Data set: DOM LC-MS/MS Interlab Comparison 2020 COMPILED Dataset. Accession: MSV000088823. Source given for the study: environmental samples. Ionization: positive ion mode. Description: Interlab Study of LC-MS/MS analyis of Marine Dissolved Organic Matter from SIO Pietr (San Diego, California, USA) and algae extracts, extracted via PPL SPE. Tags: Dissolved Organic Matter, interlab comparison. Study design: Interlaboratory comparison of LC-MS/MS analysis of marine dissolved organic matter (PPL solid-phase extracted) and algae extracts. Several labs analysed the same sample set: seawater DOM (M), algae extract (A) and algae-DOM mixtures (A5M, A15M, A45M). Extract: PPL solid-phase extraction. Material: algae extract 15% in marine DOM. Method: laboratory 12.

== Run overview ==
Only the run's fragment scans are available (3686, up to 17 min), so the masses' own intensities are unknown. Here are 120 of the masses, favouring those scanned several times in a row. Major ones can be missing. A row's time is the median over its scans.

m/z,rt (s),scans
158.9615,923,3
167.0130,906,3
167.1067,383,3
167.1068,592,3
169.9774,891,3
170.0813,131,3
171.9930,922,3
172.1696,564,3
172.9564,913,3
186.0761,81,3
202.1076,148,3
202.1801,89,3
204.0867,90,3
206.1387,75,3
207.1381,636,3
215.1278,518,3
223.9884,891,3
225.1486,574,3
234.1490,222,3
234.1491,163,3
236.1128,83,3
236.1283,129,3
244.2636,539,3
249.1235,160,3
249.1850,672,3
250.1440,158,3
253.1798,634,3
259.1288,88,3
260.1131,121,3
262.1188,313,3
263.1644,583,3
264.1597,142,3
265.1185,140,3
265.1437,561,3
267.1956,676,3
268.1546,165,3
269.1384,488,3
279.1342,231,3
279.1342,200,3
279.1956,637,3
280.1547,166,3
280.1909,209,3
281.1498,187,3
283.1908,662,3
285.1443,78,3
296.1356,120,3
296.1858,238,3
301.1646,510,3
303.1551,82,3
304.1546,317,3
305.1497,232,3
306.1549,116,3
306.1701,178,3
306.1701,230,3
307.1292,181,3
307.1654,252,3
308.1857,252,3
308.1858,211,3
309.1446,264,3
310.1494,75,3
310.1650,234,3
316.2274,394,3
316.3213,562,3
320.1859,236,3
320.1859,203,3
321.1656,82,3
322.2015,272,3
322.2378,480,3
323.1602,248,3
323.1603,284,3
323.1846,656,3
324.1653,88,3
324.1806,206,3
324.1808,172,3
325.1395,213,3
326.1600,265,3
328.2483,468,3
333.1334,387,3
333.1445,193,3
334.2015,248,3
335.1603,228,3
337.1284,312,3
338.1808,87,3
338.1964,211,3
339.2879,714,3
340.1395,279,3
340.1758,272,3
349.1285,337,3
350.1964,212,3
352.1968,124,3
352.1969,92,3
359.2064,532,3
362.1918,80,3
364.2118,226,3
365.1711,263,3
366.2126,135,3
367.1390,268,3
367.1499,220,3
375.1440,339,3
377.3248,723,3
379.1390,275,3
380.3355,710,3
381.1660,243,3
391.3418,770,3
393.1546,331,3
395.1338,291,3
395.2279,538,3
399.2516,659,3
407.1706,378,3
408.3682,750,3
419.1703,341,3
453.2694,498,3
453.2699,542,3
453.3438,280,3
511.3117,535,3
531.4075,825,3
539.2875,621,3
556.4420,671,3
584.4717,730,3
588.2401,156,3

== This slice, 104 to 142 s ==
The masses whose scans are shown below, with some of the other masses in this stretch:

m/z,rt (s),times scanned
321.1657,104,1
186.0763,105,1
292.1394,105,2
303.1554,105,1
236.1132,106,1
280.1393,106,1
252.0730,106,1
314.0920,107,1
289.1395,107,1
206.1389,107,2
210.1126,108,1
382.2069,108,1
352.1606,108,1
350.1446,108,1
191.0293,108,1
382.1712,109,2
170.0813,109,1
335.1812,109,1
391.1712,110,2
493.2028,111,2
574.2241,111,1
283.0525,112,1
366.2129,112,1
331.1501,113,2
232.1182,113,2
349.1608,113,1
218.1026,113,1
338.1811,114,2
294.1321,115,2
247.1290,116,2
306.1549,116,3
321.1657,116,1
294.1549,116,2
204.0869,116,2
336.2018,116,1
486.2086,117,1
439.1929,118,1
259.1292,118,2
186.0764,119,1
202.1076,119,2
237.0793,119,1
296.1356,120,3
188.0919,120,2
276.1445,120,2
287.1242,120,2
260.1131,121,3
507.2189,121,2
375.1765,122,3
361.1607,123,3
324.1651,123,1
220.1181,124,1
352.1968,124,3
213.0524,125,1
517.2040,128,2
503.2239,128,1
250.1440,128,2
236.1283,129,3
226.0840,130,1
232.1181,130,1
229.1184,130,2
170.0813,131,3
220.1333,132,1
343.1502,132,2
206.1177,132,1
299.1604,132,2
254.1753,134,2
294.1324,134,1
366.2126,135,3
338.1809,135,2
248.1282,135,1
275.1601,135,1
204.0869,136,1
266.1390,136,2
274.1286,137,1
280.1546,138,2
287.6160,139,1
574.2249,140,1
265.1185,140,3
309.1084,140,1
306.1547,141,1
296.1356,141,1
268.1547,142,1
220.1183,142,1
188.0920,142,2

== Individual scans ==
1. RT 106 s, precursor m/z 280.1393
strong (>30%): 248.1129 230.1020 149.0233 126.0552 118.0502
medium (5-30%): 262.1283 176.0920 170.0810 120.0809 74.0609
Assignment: C11H22NO7+; most likely C11H21NO7 as [M+H]+. No structure assigned. Confidence 0.98.
Peak assignments: 74.0609 C3H8NO+ | 118.0502 C4H8NO3+ | 120.0809 C8H10N+ | 126.0552 C6H8NO2+ | 149.0233 C8H5O3+ | 170.0810 C8H12NO3+ | 176.0920 C7H14NO4+ | 248.1129 C10H18NO6+

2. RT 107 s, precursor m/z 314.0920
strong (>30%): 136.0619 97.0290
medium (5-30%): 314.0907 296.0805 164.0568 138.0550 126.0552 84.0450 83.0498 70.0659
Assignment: Ion formula probably C11H16N5O4S+. Confidence 0.68.
Chance of each structure for C11H15N5O4S [M+H]+: 5'-Deoxy-5'-(methylsulfinyl)adenosine, C[S+]([O-])CC1OC(n2cnc3c(N)ncnc32)C(O)C1O: 0.19 | other: 0.81
Peak assignments: 70.0659 C4H8N+ | 83.0498 C5H7O+ | 84.0450 C4H6NO+ | 97.0290 C5H5O2+ | 126.0552 C6H8NO2+ | 138.0550 C7H8NO2+ | 164.0568 C6H6N5O+ | 314.0907 C11H16N5O4S+ precursor

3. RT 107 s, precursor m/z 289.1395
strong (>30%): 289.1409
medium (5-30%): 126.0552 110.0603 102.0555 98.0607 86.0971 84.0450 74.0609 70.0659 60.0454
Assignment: Composition C12H21N2O6+; not identified further. Confidence 0.99.
Peak assignments: 60.0454 C2H6NO+ | 70.0659 C4H8N+ | 74.0609 C3H8NO+ | 84.0450 C4H6NO+ | 86.0971 C5H12N+ | 98.0607 C5H8NO+ | 102.0555 C4H8NO2+ | 110.0603 C6H8NO+ | 126.0552 C6H8NO2+ | 289.1409 C12H21N2O6+ precursor

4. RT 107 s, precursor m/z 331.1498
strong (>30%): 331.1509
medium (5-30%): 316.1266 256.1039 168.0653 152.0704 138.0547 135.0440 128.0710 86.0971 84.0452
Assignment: C14H23N2O7+; most likely C14H22N2O7 as [M+H]+. No structure assigned. Confidence 0.92.
Peak assignments: 84.0452 C4H6NO+ | 86.0971 C5H12N+ | 128.0710 C6H10NO2+ | 135.0440 C8H7O2+ | 138.0547 C7H8NO2+ | 152.0704 C8H10NO2+ | 168.0653 C8H10NO3+ | 316.1266 C13H20N2O7+• | 331.1509 C14H23N2O7+ precursor

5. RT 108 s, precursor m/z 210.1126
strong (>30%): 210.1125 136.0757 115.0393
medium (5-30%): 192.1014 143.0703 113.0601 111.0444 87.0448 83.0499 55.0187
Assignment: C11H16NO3+; most likely C11H15NO3 as [M+H]+. No structure assigned. Confidence 0.78.
Peak assignments: 55.0187 C3H3O+ | 83.0499 C5H7O+ | 87.0448 C4H7O2+ | 111.0444 C6H7O2+ | 113.0601 C6H9O2+ | 115.0393 C5H7O3+ | 136.0757 C8H10NO+ | 143.0703 C7H11O3+ | 210.1125 C11H16NO3+ precursor

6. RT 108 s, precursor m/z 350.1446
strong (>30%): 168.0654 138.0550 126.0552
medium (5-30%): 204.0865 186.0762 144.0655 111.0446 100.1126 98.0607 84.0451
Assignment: Composition C14H24NO9+; not identified further. Confidence 1.00.
Peak assignments: 84.0451 C4H6NO+ | 98.0607 C5H8NO+ | 100.1126 C6H14N+ | 111.0446 C6H7O2+ | 126.0552 C6H8NO2+ | 138.0550 C7H8NO2+ | 144.0655 C6H10NO3+ | 168.0654 C8H10NO3+ | 186.0762 C8H12NO4+ | 204.0865 C8H14NO5+

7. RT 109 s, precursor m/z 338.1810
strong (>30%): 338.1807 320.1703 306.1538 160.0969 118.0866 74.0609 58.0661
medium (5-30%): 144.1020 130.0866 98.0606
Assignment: Composition C14H28NO8+; not identified further. Confidence 1.00. Class: Organooxygen compounds.
Peak assignments: 58.0661 C3H8N+ | 74.0609 C3H8NO+ | 98.0606 C5H8NO+ | 118.0866 C5H12NO2+ | 130.0866 C6H12NO2+ | 144.1020 C7H14NO2+ | 160.0969 C7H14NO3+ | 320.1703 C14H26NO7+ | 338.1807 C14H28NO8+ precursor

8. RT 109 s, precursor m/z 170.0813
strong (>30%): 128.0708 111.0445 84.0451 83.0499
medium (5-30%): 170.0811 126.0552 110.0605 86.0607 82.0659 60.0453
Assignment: Composition C8H12NO3+; not identified further. Confidence 1.00.
Peak assignments: 60.0453 C2H6NO+ | 82.0659 C5H8N+ | 83.0499 C5H7O+ | 84.0451 C4H6NO+ | 86.0607 C4H8NO+ | 110.0605 C6H8NO+ | 111.0445 C6H7O2+ | 126.0552 C6H8NO2+ | 128.0708 C6H10NO2+ | 170.0811 C8H12NO3+ precursor

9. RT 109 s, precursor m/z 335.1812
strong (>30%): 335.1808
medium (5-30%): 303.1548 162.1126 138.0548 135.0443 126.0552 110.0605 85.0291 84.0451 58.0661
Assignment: Composition C14H27N2O7+; not identified further. This ion alone may not settle the call. Confidence 0.93.
Peak assignments: 58.0661 C3H8N+ | 84.0451 C4H6NO+ | 85.0291 C4H5O2+ | 110.0605 C6H8NO+ | 126.0552 C6H8NO2+ | 135.0443 C8H7O2+ | 138.0548 C7H8NO2+ | 162.1126 C7H16NO3+ | 303.1548 C13H23N2O6+ | 335.1808 C14H27N2O7+ precursor

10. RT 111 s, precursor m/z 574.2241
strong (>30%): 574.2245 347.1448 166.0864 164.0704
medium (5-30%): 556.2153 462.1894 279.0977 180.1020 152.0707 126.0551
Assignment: Level 4: C26H29F2N7O6 | [M+H]+.
Peak assignments: 126.0551 C6H8NO2+ | 152.0707 C8H10NO2+ | 166.0864 C9H12NO2+ | 180.1020 C10H14NO2+ | 279.0977 C13H15N2O5+ | 556.2153 C26H28F2N7O5+ | 574.2245 C26H30F2N7O6+ precursor

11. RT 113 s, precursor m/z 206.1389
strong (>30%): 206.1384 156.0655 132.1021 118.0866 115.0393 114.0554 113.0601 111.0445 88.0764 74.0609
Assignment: C9H20NO4+; most likely C9H19NO4 as [M+H]+. No structure assigned. Confidence 0.72.
Peak assignments: 74.0609 C3H8NO+ | 88.0764 C4H10NO+ | 111.0445 C6H7O2+ | 113.0601 C6H9O2+ | 118.0866 C5H12NO2+ | 132.1021 C6H14NO2+ | 206.1384 C9H20NO4+ precursor

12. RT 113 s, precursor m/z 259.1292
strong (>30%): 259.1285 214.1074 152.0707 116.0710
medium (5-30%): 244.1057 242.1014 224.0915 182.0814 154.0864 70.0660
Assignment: Composition C11H19N2O5+; not identified further. Confidence 1.00.
Peak assignments: 70.0660 C4H8N+ | 116.0710 C5H10NO2+ | 152.0707 C8H10NO2+ | 154.0864 C8H12NO2+ | 182.0814 C9H12NO3+ | 214.1074 C10H16NO4+ | 224.0915 C11H14NO4+ | 244.1057 C10H16N2O5+• | 259.1285 C11H19N2O5+ precursor

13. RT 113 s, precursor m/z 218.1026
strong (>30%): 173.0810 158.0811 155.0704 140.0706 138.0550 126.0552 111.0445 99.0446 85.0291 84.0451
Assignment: Composition C9H16NO5+; not identified further. Confidence 1.00.
Peak assignments: 84.0451 C4H6NO+ | 85.0291 C4H5O2+ | 99.0446 C5H7O2+ | 111.0445 C6H7O2+ | 126.0552 C6H8NO2+ | 138.0550 C7H8NO2+ | 140.0706 C7H10NO2+ | 155.0704 C8H11O3+ | 158.0811 C7H12NO3+ | 173.0810 C8H13O4+

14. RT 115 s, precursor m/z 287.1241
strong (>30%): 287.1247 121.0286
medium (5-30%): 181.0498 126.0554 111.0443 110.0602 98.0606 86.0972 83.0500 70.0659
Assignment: Best formula C12H18N2O6 as [M+H]+; not identified further.
Peak assignments: 70.0659 C4H8N+ | 83.0500 C5H7O+ | 86.0972 C5H12N+ | 98.0606 C5H8NO+ | 110.0602 C6H8NO+ | 111.0443 C6H7O2+ | 121.0286 C7H5O2+ | 126.0554 C6H8NO2+ | 181.0498 C9H9O4+ | 287.1247 C12H19N2O6+ precursor

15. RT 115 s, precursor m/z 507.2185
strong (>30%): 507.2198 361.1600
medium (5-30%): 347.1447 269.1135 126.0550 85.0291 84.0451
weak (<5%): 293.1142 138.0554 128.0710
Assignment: Ion formula probably C21H35N2O12+. Confidence 0.88.
Peak assignments: 84.0451 C4H6NO+ | 85.0291 C4H5O2+ | 126.0550 C6H8NO2+ | 128.0710 C6H10NO2+ | 138.0554 C7H8NO2+ | 269.1135 C12H17N2O5+ | 347.1447 C14H23N2O8+ | 507.2198 C21H35N2O12+ precursor

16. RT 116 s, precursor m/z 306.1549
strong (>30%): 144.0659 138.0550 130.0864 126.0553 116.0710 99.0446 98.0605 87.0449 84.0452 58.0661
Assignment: Composition C13H24NO7+; not identified further. Confidence 0.99.
Peak assignments: 58.0661 C3H8N+ | 84.0452 C4H6NO+ | 87.0449 C4H7O2+ | 98.0605 C5H8NO+ | 99.0446 C5H7O2+ | 116.0710 C5H10NO2+ | 126.0553 C6H8NO2+ | 130.0864 C6H12NO2+ | 138.0550 C7H8NO2+ | 144.0659 C6H10NO3+

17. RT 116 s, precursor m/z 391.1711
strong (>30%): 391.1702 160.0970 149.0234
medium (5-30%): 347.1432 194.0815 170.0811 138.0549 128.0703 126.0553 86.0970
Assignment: Ion formula probably C16H27N2O9+. This scan alone may not settle the call. Confidence 0.73.
Peak assignments: 86.0970 C5H12N+ | 126.0553 C6H8NO2+ | 128.0703 C6H10NO2+ | 138.0549 C7H8NO2+ | 149.0234 C8H5O3+ | 160.0970 C7H14NO3+ | 170.0811 C8H12NO3+ | 194.0815 C10H12NO3+ | 391.1702 C16H27N2O9+ precursor

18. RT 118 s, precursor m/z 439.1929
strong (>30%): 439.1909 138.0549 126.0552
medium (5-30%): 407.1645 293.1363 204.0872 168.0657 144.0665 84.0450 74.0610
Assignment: Precursor loses C6H10O4 to 293.1363. Small ions: 144.0665 C6H10NO3+, 126.0552 C6H8NO2+, 84.0450 C4H6NO+. Commonly read as 84.0450 (glutamate or glutamine fragment), though other structures fit.

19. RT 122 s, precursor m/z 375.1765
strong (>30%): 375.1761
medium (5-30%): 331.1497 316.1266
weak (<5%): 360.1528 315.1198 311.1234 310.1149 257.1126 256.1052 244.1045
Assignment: C16H27N2O8+; most likely C16H26N2O8 as [M+H]+. No structure assigned. Confidence 0.90.
Peak assignments: 244.1045 C7H18NO8+ | 256.1052 C11H16N2O5+• | 315.1198 C13H19N2O7+ | 316.1266 C13H20N2O7+• | 331.1497 C14H23N2O7+ | 360.1528 C15H24N2O8+• | 375.1761 C16H27N2O8+ precursor

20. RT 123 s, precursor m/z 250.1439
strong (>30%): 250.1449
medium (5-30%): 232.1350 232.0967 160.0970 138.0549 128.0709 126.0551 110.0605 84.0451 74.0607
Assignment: Composition C14H20NO3+; not identified further. Confidence 0.92.
Peak assignments: 74.0607 C3H8NO+ | 84.0451 C4H6NO+ | 110.0605 C6H8NO+ | 126.0551 C6H8NO2+ | 128.0709 C6H10NO2+ | 138.0549 C7H8NO2+ | 160.0970 C7H14NO3+ | 250.1449 C14H20NO3+ precursor

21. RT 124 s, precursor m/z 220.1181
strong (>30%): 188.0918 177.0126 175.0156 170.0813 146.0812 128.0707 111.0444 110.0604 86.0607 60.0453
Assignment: C9H18NO5+; most likely C9H17NO5 as [M+H]+. No structure assigned. Confidence 0.98. Class: Organooxygen compounds.
Peak assignments: 60.0453 C2H6NO+ | 86.0607 C4H8NO+ | 110.0604 C6H8NO+ | 111.0444 C6H7O2+ | 128.0707 C6H10NO2+ | 146.0812 C6H12NO3+ | 170.0813 C8H12NO3+ | 188.0918 C8H14NO4+

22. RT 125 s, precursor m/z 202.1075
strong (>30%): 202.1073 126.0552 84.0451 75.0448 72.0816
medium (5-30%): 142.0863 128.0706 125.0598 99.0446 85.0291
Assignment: Composition C9H16NO4+; not identified further. Confidence 1.00.
Peak assignments: 72.0816 C4H10N+ | 75.0448 C3H7O2+ | 84.0451 C4H6NO+ | 85.0291 C4H5O2+ | 99.0446 C5H7O2+ | 125.0598 C7H9O2+ | 126.0552 C6H8NO2+ | 128.0706 C6H10NO2+ | 142.0863 C7H12NO2+ | 202.1073 C9H16NO4+ precursor

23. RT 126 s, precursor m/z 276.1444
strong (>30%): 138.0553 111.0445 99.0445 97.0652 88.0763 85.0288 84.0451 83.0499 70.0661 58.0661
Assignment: Composition C12H22NO6+; not identified further. Confidence 0.97.
Peak assignments: 58.0661 C3H8N+ | 70.0661 C4H8N+ | 83.0499 C5H7O+ | 84.0451 C4H6NO+ | 85.0288 C4H5O2+ | 88.0763 C4H10NO+ | 97.0652 C6H9O+ | 99.0445 C5H7O2+ | 111.0445 C6H7O2+ | 138.0553 C7H8NO2+

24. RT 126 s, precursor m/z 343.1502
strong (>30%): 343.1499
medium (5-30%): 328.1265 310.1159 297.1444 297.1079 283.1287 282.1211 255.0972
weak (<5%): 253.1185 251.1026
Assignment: C15H23N2O7+; most likely C15H22N2O7 as [M+H]+. No structure assigned. Confidence 0.98. Class: Carboxylic acids and derivatives.
Peak assignments: 251.1026 C12H15N2O4+ | 253.1185 C12H17N2O4+ | 282.1211 C13H18N2O5+• | 283.1287 C13H19N2O5+ | 297.1079 C13H17N2O6+ | 297.1444 C14H21N2O5+ | 310.1159 C14H18N2O6+• | 328.1265 C14H20N2O7+• | 343.1499 C15H23N2O7+ precursor

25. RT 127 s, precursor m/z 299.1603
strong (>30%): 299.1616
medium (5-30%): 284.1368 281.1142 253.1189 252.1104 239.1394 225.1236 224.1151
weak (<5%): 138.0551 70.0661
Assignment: Ion formula probably C14H23N2O5+. Confidence 0.80.
Peak assignments: 70.0661 C4H8N+ | 138.0551 C7H8NO2+ | 225.1236 C11H17N2O3+ | 239.1394 C12H19N2O3+ | 252.1104 C12H16N2O4+• | 253.1189 C12H17N2O4+ | 284.1368 C13H20N2O5+• | 299.1616 C14H23N2O5+ precursor

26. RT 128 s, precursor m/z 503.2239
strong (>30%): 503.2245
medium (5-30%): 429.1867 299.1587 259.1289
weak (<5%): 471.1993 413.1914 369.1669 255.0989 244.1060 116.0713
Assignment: Precursor loses CH4O to 471.1993. Ranked ion formulas (unconfirmed): C22H35N2O11+ 0.55. Assuming C22H35N2O11+: peaks explained: 471.1993 C21H31N2O10+, 429.1867 C19H29N2O9+, 369.1669 C17H25N2O7+, 259.1289 C11H19N2O5+, 255.0989 C11H15N2O5+, 116.0713 C5H10NO2+.

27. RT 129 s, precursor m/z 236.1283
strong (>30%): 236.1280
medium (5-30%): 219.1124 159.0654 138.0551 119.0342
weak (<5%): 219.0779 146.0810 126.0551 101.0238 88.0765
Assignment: Ion formula probably C13H18NO3+. Confidence 0.88.
Peak assignments: 88.0765 C4H10NO+ | 101.0238 C4H5O3+ | 126.0551 C6H8NO2+ | 138.0551 C7H8NO2+ | 146.0810 C6H12NO3+ | 236.1280 C13H18NO3+ precursor

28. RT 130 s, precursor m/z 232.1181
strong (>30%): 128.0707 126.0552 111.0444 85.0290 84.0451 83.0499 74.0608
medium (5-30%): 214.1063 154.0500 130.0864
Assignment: Composition C10H18NO5+; not identified further. Confidence 0.99.
Peak assignments: 74.0608 C3H8NO+ | 83.0499 C5H7O+ | 84.0451 C4H6NO+ | 85.0290 C4H5O2+ | 111.0444 C6H7O2+ | 126.0552 C6H8NO2+ | 128.0707 C6H10NO2+ | 130.0864 C6H12NO2+ | 154.0500 C7H8NO3+

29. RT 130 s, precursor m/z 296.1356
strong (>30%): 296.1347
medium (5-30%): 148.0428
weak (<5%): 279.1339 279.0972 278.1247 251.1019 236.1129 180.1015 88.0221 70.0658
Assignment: Precursor loses H2O to 278.1247. Small ions: 70.0658 C4H8N+.

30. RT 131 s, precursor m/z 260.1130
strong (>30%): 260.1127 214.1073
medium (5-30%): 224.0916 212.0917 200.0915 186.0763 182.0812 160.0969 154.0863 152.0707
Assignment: C11H18NO6+; most likely C11H17NO6 as [M+H]+. No structure assigned. Confidence 0.97. Class: Carboxylic acids and derivatives.
Peak assignments: 152.0707 C8H10NO2+ | 154.0863 C8H12NO2+ | 160.0969 C7H14NO3+ | 182.0812 C9H12NO3+ | 186.0763 C8H12NO4+ | 200.0915 C9H14NO4+ | 212.0917 C10H14NO4+ | 214.1073 C10H16NO4+ | 224.0916 C11H14NO4+ | 260.1127 C11H18NO6+ precursor

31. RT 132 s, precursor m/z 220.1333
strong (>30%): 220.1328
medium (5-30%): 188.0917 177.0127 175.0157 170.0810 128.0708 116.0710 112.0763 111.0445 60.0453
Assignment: C13H18NO2+; most likely C13H17NO2 as [M+H]+. No structure assigned. Confidence 0.77.
Peak assignments: 60.0453 C2H6NO+ | 111.0445 C6H7O2+ | 112.0763 C6H10NO+ | 116.0710 C5H10NO2+ | 128.0708 C6H10NO2+ | 220.1328 C13H18NO2+ precursor

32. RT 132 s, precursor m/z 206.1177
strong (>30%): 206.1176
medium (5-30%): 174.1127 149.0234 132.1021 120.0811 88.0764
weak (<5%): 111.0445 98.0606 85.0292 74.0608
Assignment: Composition C12H16NO2+; not identified further. Confidence 0.96.
Peak assignments: 74.0608 C3H8NO+ | 85.0292 C4H5O2+ | 88.0764 C4H10NO+ | 98.0606 C5H8NO+ | 111.0445 C6H7O2+ | 120.0811 C8H10N+ | 206.1176 C12H16NO2+ precursor

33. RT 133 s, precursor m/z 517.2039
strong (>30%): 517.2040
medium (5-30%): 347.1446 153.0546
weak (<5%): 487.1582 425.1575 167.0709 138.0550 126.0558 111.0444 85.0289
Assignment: C22H33N2O12+; most likely C22H32N2O12 as [M+H]+. No structure assigned. Confidence 0.73.
Chance of each structure for C22H32N2O12 [M+H]+: COC1=C(NC(CCC(NC2=C(OC)C(=O)CC(O)(CO)C2)C(=O)O)C(=O)O)CC(O)(CO)CC1=O (in silico): 0.12 | other: 0.88
Peak assignments: 85.0289 C4H5O2+ | 111.0444 C6H7O2+ | 126.0558 C6H8NO2+ | 138.0550 C7H8NO2+ | 153.0546 C8H9O3+ | 167.0709 C9H11O3+ | 425.1575 C19H25N2O9+ | 487.1582 C20H27N2O12+ | 517.2040 C22H33N2O12+ precursor

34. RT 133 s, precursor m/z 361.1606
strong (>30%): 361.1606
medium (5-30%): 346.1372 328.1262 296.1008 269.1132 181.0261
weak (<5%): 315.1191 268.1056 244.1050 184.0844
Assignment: C15H25N2O8+; most likely C15H24N2O8 as [M+H]+. No structure assigned. Confidence 0.84.
Peak assignments: 184.0844 C8H12N2O3+• | 268.1056 C12H16N2O5+• | 269.1132 C12H17N2O5+ | 296.1008 C13H16N2O6+• | 315.1191 C13H19N2O7+ | 328.1262 C14H20N2O7+• | 346.1372 C14H22N2O8+• | 361.1606 C15H25N2O8+ precursor

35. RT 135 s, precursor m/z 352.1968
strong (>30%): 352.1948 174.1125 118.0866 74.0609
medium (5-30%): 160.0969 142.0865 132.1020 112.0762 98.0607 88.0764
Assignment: C15H30NO8+; most likely C15H29NO8 as [M+H]+. No structure assigned. Confidence 0.96.
Peak assignments: 74.0609 C3H8NO+ | 88.0764 C4H10NO+ | 98.0607 C5H8NO+ | 112.0762 C6H10NO+ | 118.0866 C5H12NO2+ | 132.1020 C6H14NO2+ | 142.0865 C7H12NO2+ | 160.0969 C7H14NO3+ | 174.1125 C8H16NO3+ | 352.1948 C15H30NO8+ precursor

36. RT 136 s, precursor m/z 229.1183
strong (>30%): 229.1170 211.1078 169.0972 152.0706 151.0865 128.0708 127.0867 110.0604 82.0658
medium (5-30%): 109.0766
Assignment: Composition C10H17N2O4+; not identified further. Confidence 1.00.
Chance of each structure for C10H18N2O5 [M+H-H2O]+: CC(=O)NC1C(O)OC(C)C(O)C1NC(C)=O: 0.05 | 2,4-diacetamido-2,4,6-trideoxy-altrose, CC(=O)NC1C(C)OC(O)C(NC(C)=O)C1O: 0.05 | other: 0.90
Peak assignments: 82.0658 C5H8N+ | 109.0766 C6H9N2+ | 110.0604 C6H8NO+ | 127.0867 C6H11N2O+ | 128.0708 C6H10NO2+ | 151.0865 C8H11N2O+ | 152.0706 C8H10NO2+ | 169.0972 C8H13N2O2+ | 211.1078 C10H15N2O3+ | 229.1170 C10H17N2O4+ precursor

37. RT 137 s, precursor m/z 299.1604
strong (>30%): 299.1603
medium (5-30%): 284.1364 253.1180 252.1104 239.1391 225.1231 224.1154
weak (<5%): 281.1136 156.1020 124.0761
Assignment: Ion formula probably C14H23N2O5+. Confidence 0.80.
Peak assignments: 124.0761 C7H10NO+ | 156.1020 C8H14NO2+ | 224.1154 C11H16N2O3+• | 239.1391 C12H19N2O3+ | 252.1104 C12H16N2O4+• | 299.1603 C14H23N2O5+ precursor

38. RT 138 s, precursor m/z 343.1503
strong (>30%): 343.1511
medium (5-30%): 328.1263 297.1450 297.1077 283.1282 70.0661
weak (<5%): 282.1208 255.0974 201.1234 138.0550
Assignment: C15H23N2O7+; most likely C15H22N2O7 as [M+H]+. No structure assigned. Confidence 0.80.
Peak assignments: 70.0661 C4H8N+ | 138.0550 C7H8NO2+ | 201.1234 C9H17N2O3+ | 255.0974 C11H15N2O5+ | 282.1208 C13H18N2O5+• | 297.1450 C14H21N2O5+ | 328.1263 C14H20N2O7+• | 343.1511 C15H23N2O7+ precursor

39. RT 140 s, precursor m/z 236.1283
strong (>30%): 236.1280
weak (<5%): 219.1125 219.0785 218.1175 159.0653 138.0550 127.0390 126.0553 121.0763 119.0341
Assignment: Ion formula probably C13H18NO3+. Confidence 0.88.
Peak assignments: 126.0553 C6H8NO2+ | 127.0390 C6H7O3+ | 138.0550 C7H8NO2+ | 218.1175 C13H16NO2+ | 236.1280 C13H18NO3+ precursor

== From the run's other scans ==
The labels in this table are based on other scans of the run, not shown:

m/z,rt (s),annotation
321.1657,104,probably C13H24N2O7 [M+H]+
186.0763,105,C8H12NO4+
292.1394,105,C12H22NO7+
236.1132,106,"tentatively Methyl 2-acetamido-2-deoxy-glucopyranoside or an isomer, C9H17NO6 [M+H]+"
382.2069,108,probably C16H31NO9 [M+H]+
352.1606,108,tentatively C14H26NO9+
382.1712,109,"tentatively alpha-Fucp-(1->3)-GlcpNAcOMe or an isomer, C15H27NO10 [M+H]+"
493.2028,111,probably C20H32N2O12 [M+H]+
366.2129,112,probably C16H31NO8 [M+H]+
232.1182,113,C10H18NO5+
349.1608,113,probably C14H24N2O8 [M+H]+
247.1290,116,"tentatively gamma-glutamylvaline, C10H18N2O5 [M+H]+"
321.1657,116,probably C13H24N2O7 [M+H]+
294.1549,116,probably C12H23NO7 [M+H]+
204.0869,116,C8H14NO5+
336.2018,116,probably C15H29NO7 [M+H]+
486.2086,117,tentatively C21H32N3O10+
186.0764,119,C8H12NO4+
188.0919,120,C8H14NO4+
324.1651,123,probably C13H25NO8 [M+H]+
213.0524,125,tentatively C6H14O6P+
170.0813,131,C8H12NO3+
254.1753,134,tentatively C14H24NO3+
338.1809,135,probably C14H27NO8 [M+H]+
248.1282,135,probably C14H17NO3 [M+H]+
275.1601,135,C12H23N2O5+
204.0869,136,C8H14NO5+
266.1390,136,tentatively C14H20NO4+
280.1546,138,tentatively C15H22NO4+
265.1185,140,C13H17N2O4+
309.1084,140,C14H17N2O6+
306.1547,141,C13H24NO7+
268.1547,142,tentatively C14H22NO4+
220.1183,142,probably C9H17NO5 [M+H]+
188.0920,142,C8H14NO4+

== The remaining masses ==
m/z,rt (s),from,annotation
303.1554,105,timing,probably [M+H-H2O]+ of the molecule that gives 321.1657 (C13H24N2O7)
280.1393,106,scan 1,probably C11H21NO7 [M+H]+
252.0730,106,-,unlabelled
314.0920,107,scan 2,tentatively C11H16N5O4S+
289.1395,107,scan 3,C12H21N2O6+
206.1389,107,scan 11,probably C9H19NO4 [M+H]+
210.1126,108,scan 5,probably C11H15NO3 [M+H]+
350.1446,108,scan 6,C14H24NO9+
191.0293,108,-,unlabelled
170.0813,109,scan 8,C8H12NO3+
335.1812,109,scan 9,probably C14H27N2O7+
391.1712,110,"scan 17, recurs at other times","tentatively C16H27N2O9+ (perhaps background, or a peak's tail)"
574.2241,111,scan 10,probably C26H29F2N7O6 [M+H]+
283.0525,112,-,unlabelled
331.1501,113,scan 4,probably C14H22N2O7 [M+H]+
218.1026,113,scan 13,C9H16NO5+
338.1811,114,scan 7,C14H28NO8+
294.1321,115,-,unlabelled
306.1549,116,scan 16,C13H24NO7+
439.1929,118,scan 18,unlabelled
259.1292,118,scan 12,C11H19N2O5+
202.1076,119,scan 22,C9H16NO4+
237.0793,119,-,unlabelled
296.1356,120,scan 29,unlabelled
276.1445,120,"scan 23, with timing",probably [M+H-H2O]+ of the molecule that gives 294.1549 (C12H23NO7)
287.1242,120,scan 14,probably C12H18N2O6 [M+H]+
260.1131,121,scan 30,probably C11H17NO6 [M+H]+
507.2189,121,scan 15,tentatively C21H35N2O12+
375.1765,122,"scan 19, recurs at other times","probably C16H26N2O8 [M+H]+ (perhaps background, or a peak's tail)"
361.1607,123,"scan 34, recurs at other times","probably C15H24N2O8 [M+H]+ (perhaps background, or a peak's tail)"
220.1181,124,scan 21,probably C9H17NO5 [M+H]+
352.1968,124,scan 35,probably C15H29NO8 [M+H]+
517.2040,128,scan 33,probably C22H32N2O12 [M+H]+
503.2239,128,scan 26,unlabelled
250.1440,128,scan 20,C14H20NO3+
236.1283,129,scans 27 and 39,tentatively C13H18NO3+
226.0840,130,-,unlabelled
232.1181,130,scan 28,C10H18NO5+
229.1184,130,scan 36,C10H17N2O4+
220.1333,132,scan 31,probably C13H17NO2 [M+H]+
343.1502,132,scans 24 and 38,probably C15H22N2O7 [M+H]+
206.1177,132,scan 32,C12H16NO2+
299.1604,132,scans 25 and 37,tentatively C14H23N2O5+
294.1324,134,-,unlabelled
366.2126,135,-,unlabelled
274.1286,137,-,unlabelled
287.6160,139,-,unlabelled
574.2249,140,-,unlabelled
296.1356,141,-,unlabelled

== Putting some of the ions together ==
- At 104 s, 2 masses probably come from one molecule, C13H24N2O7: 321.1657 [M+H]+ and 303.1554 [M+H-H2O]+.
- At 116 s, 2 masses probably come from one molecule, C12H23NO7: 294.1549 [M+H]+ and 276.1445 [M+H-H2O]+.